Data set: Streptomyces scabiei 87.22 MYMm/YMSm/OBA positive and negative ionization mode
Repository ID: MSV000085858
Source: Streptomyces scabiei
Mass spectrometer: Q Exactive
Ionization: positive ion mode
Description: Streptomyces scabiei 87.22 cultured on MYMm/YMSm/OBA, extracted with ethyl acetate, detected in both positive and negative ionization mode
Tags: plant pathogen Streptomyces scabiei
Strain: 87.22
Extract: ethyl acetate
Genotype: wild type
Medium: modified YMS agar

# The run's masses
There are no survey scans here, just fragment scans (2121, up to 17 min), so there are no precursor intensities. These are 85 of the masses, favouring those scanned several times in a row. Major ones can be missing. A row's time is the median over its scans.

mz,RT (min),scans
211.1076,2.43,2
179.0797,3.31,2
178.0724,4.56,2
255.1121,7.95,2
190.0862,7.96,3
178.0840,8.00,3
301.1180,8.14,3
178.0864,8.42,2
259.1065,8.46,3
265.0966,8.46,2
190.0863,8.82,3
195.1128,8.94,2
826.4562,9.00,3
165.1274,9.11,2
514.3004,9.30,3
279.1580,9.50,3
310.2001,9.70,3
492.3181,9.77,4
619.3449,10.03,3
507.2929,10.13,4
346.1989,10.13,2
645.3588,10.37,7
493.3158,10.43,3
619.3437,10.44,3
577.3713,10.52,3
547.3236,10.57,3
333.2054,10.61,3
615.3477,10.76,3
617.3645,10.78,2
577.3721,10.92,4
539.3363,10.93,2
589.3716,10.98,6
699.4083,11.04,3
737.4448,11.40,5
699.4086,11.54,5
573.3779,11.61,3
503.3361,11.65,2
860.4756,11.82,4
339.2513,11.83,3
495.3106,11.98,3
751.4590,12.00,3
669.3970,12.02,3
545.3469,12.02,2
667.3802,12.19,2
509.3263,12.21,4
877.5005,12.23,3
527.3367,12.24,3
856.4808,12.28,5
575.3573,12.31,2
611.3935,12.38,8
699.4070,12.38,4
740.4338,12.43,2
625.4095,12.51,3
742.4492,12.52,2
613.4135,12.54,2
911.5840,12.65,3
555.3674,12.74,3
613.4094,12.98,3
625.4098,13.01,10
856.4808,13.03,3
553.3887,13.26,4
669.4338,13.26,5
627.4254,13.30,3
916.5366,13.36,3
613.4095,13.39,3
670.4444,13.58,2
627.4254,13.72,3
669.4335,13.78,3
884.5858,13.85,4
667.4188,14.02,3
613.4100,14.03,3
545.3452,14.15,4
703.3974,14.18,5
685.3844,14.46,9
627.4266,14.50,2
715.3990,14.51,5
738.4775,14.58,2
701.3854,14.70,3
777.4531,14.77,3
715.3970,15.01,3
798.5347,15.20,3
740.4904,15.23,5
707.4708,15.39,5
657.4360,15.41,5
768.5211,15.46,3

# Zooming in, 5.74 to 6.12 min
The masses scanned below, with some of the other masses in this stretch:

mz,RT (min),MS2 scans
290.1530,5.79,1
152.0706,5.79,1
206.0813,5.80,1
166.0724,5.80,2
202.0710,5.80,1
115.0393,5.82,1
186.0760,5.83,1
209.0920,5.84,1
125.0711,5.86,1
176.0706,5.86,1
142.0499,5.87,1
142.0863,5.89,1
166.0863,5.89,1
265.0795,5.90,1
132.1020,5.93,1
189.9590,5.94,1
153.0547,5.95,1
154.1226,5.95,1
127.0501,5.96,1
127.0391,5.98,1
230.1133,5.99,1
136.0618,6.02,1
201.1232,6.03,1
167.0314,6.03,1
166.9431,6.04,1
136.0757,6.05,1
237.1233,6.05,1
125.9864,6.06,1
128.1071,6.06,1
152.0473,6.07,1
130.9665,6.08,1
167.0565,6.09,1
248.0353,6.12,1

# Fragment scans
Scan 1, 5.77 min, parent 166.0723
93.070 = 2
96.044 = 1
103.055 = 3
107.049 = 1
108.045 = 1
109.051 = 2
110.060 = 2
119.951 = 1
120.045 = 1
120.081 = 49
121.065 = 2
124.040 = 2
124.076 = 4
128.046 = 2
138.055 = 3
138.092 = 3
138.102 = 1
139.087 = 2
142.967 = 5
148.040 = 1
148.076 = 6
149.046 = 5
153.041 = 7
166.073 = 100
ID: Tentative composition C6H8N5O+.

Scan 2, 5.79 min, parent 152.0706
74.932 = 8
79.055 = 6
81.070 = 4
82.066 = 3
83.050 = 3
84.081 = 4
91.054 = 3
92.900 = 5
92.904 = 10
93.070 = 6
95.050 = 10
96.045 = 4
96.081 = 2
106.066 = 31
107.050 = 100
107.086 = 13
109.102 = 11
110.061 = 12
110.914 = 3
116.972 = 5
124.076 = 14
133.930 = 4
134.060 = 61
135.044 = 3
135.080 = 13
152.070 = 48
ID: The ion is C8H10NO2+. Confidence 1.00.
Fragment ions:
152.070 precursor
134.060 C8H8NO+
124.076 C7H10NO+
110.061 C6H8NO+
107.050 C7H7O+
106.066 C7H8N+
95.050 C6H7O+
93.070 C7H9+
79.055 C6H7+

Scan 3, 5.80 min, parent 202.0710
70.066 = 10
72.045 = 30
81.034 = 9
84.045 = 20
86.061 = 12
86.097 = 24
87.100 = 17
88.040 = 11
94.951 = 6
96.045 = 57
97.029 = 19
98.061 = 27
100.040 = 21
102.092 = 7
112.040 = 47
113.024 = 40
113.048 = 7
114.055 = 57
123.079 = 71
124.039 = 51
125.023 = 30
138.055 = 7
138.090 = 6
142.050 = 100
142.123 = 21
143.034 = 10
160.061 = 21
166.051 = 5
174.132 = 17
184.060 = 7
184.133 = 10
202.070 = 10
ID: The ion is C8H12NO5+. Confidence 0.99.
Fragment ions:
202.070 precursor
184.060 C8H10NO4+
160.061 C6H10NO4+
143.034 C6H7O4+
142.050 C6H8NO3+
138.055 C7H8NO2+
125.023 C6H5O3+
124.039 C6H6NO2+
114.055 C5H8NO2+
113.024 C5H5O3+
112.040 C5H6NO2+
102.092 C5H12NO+
100.040 C4H6NO2+
98.061 C5H8NO+
97.029 C5H5O2+
96.045 C5H6NO+
88.040 C3H6NO2+
86.097 C5H12N+
86.061 C4H8NO+
84.045 C4H6NO+
81.034 C5H5O+
72.045 C3H6NO+
70.066 C4H8N+
Structure candidates for C8H13NO6 [M+H-H2O]+, most likely first:
CC(=O)NC1C(=O)OC(CO)C(O)C1O (0.08)
CC(=O)NC(C=O)C(O)C(=O)C(O)CO (in silico) (0.03)
none of these (0.89)

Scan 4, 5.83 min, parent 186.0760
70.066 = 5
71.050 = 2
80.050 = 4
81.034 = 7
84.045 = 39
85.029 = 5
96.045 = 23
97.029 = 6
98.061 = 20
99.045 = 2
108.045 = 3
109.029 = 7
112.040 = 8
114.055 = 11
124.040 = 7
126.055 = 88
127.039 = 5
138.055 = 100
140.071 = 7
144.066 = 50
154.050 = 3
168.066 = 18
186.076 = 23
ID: The ion is C8H12NO4+. Confidence 1.00. Class: Organooxygen compounds.
Fragment ions:
186.076 precursor
168.066 C8H10NO3+
144.066 C6H10NO3+
140.071 C7H10NO2+
138.055 C7H8NO2+
127.039 C6H7O3+
126.055 C6H8NO2+
124.040 C6H6NO2+
114.055 C5H8NO2+
112.040 C5H6NO2+
109.029 C6H5O2+
98.061 C5H8NO+
97.029 C5H5O2+
96.045 C5H6NO+
85.029 C4H5O2+
84.045 C4H6NO+
81.034 C5H5O+
80.050 C5H6N+
70.066 C4H8N+

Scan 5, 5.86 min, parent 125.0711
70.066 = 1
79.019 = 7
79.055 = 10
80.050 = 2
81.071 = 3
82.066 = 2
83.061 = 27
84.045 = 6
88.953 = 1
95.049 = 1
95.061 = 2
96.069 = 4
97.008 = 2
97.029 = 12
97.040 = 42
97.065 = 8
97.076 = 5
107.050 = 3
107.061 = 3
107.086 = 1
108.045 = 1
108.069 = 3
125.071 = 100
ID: The ion is C6H9N2O+. Confidence 0.95.
Fragment ions:
125.071 precursor
107.061 C6H7N2+
97.076 C5H9N2+
97.040 C4H5N2O+
95.061 C5H7N2+
84.045 C4H6NO+
83.061 C4H7N2+
82.066 C5H8N+
80.050 C5H6N+
79.019 C5H3O+

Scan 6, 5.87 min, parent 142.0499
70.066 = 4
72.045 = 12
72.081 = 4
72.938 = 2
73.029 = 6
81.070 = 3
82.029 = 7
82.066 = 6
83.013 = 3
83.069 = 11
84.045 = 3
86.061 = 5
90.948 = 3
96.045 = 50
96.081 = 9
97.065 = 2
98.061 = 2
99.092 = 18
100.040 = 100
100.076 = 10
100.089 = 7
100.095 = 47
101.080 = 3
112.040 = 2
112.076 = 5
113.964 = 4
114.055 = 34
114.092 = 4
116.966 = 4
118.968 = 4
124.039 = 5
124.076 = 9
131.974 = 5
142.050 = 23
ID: The ion is C6H8NO3+. Confidence 0.99.
Fragment ions:
142.050 precursor
124.039 C6H6NO2+
114.055 C5H8NO2+
100.040 C4H6NO2+
96.045 C5H6NO+
86.061 C4H8NO+
82.029 C4H4NO+
73.029 C3H5O2+
72.045 C3H6NO+
70.066 C4H8N+

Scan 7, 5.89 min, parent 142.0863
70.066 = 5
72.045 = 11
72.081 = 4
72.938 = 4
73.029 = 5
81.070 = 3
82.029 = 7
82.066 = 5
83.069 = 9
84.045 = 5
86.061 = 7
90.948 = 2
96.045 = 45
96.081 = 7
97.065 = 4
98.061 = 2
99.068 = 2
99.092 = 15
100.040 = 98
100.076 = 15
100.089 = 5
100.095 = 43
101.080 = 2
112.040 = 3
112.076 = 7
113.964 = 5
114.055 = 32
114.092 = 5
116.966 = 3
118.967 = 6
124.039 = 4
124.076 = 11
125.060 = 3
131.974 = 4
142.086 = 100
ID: The ion is C7H12NO2+. Confidence 1.00.
Fragment ions:
142.086 precursor
124.076 C7H10NO+
114.092 C6H12NO+
114.055 C5H8NO2+
112.076 C6H10NO+
100.076 C5H10NO+
100.040 C4H6NO2+
97.065 C6H9O+
96.081 C6H10N+
96.045 C5H6NO+
86.061 C4H8NO+
84.045 C4H6NO+
82.066 C5H8N+
82.029 C4H4NO+
73.029 C3H5O2+
72.081 C4H10N+
72.045 C3H6NO+
70.066 C4H8N+

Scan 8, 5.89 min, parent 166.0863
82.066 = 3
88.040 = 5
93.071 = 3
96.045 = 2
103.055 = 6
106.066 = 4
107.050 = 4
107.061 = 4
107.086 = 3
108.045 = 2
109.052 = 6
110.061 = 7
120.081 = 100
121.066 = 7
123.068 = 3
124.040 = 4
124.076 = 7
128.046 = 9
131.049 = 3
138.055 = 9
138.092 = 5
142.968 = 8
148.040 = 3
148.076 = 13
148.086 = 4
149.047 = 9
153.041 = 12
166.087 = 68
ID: Likely formula C9H11NO2 ([M+H]+, ion C9H12NO2+). Confidence 0.94.
Fragment ions:
166.087 precursor
148.076 C9H10NO+
138.092 C8H12NO+
138.055 C7H8NO2+
124.076 C7H10NO+
121.066 C8H9O+
120.081 C8H10N+
110.061 C6H8NO+
107.050 C7H7O+
106.066 C7H8N+
103.055 C8H7+
88.040 C3H6NO2+
Structure candidates for C9H11NO2 [M+H]+, most likely first:
Phenylalanine, NC(Cc1ccccc1)C(=O)O (0.44)
none of these (0.56)

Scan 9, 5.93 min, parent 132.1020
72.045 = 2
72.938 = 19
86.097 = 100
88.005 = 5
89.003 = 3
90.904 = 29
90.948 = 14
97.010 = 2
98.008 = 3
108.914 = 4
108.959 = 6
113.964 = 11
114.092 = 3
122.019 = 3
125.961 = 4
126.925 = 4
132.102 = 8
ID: Likely formula C6H13NO2 ([M+H]+, ion C6H14NO2+). Confidence 0.97.
Fragment ions:
132.102 precursor
86.097 C5H12N+
Structure candidates for C6H13NO2 [M+H]+, most likely first:
Leucine, CC(C)CC(N)C(=O)O (0.33)
Isoleucine, CCC(C)C(N)C(=O)O (0.06)
none of these (0.61)

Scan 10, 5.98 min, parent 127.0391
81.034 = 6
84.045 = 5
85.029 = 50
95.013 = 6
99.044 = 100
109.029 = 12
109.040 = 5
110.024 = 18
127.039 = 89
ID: The ion is C6H7O3+. Confidence 1.00.
Fragment ions:
127.039 precursor
109.029 C6H5O2+
99.044 C5H7O2+
95.013 C5H3O2+
85.029 C4H5O2+
81.034 C5H5O+

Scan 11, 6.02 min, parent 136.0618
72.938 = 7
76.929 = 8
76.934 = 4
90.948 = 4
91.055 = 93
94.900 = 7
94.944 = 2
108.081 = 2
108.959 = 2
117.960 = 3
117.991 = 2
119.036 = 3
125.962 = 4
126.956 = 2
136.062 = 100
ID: The ion is C5H6N5+.

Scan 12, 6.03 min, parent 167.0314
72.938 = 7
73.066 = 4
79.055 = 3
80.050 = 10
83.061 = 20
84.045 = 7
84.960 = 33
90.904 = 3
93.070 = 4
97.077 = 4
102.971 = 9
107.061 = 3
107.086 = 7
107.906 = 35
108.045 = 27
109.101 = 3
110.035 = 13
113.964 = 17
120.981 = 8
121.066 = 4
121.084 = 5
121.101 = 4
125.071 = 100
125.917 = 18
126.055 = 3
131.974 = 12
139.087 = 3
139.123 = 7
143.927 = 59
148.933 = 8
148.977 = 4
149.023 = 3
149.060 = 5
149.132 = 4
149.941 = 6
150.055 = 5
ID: The ion is C6H8NaO4+. This ion alone may not settle the call. Some main peaks are unassigned, so the spectrum may be mixed.

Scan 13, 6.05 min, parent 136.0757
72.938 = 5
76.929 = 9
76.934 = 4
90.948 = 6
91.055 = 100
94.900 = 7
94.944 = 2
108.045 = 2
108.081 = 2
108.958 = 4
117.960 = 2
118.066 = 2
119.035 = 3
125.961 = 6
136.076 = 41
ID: Tentative composition C8H10NO+. May be an in-source fragment. Confidence 0.51.
Fragment ions:
136.076 precursor
91.055 C7H7+

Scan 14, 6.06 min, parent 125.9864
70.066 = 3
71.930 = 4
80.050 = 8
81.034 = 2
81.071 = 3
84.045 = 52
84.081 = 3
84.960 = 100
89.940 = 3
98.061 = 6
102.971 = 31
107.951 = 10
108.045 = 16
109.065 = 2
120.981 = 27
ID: Likely calcium adduct ion: CaC3H4NO2+. Confidence 0.65.

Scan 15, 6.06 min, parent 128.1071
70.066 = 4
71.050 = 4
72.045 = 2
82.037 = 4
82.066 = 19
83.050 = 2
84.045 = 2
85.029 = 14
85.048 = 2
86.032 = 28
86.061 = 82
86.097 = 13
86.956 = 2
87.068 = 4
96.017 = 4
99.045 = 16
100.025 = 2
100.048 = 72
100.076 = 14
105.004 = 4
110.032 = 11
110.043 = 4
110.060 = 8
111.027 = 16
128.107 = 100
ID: Likely formula C7H13NO ([M+H]+, ion C7H14NO+).

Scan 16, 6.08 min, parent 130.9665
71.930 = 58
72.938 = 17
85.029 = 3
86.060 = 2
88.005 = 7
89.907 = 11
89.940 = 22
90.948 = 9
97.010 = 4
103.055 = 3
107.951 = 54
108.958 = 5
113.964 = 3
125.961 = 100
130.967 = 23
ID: Reads as inorganic or metal-containing ion. Confidence 0.80.

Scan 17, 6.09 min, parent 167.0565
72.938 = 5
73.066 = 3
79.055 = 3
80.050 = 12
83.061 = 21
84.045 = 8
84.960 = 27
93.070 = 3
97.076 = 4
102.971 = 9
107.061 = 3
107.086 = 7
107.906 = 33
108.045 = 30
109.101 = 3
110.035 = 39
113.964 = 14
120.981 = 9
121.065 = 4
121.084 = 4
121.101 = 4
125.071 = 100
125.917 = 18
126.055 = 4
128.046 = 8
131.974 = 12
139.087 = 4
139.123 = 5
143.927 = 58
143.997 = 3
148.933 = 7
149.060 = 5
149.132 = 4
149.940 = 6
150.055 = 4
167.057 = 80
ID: Likely formula C6H6N4O2 ([M+H]+, ion C6H7N4O2+). Some main peaks are unassigned, so the spectrum may be mixed.

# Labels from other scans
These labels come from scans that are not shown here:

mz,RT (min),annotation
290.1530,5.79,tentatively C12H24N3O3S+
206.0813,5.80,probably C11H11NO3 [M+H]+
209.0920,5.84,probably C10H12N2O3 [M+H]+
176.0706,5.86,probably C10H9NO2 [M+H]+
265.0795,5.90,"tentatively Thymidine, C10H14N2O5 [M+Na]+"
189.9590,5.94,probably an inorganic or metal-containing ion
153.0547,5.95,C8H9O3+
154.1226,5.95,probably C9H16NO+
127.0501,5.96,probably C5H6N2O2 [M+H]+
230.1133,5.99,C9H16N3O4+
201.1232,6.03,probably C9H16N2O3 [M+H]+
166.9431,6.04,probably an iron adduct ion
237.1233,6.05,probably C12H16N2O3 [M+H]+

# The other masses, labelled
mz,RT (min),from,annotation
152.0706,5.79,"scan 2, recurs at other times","C8H10NO2+ (perhaps background, or a peak's tail)"
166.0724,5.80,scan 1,tentatively C6H8N5O+
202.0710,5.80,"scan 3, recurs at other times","C8H12NO5+ (perhaps background, or a peak's tail)"
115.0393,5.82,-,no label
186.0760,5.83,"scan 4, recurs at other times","C8H12NO4+ (perhaps background, or a peak's tail)"
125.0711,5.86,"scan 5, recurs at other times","C6H9N2O+ (perhaps background, or a peak's tail)"
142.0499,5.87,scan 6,C6H8NO3+
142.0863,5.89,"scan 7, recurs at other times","C7H12NO2+ (perhaps background, or a peak's tail)"
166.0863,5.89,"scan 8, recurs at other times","probably C9H11NO2 [M+H]+ (perhaps background, or a peak's tail)"
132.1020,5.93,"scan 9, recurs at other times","probably C6H13NO2 [M+H]+ (perhaps background, or a peak's tail)"
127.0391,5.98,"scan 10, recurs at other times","C6H7O3+ (perhaps background, or a peak's tail)"
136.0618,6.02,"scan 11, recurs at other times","probably C5H6N5+ (perhaps background, or a peak's tail)"
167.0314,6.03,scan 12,probably C6H8NaO4+ (the spectrum may be mixed)
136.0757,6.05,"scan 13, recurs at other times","tentatively C8H10NO+ (perhaps background, or a peak's tail)"
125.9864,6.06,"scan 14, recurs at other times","probably a calcium adduct ion (perhaps background, or a peak's tail)"
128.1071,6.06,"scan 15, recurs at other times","probably C7H13NO [M+H]+ (perhaps background, or a peak's tail)"
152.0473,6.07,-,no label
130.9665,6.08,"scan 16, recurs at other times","probably an inorganic or metal-containing ion (perhaps background, or a peak's tail)"
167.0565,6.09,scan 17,probably C6H6N4O2 [M+H]+ (the spectrum may be mixed)
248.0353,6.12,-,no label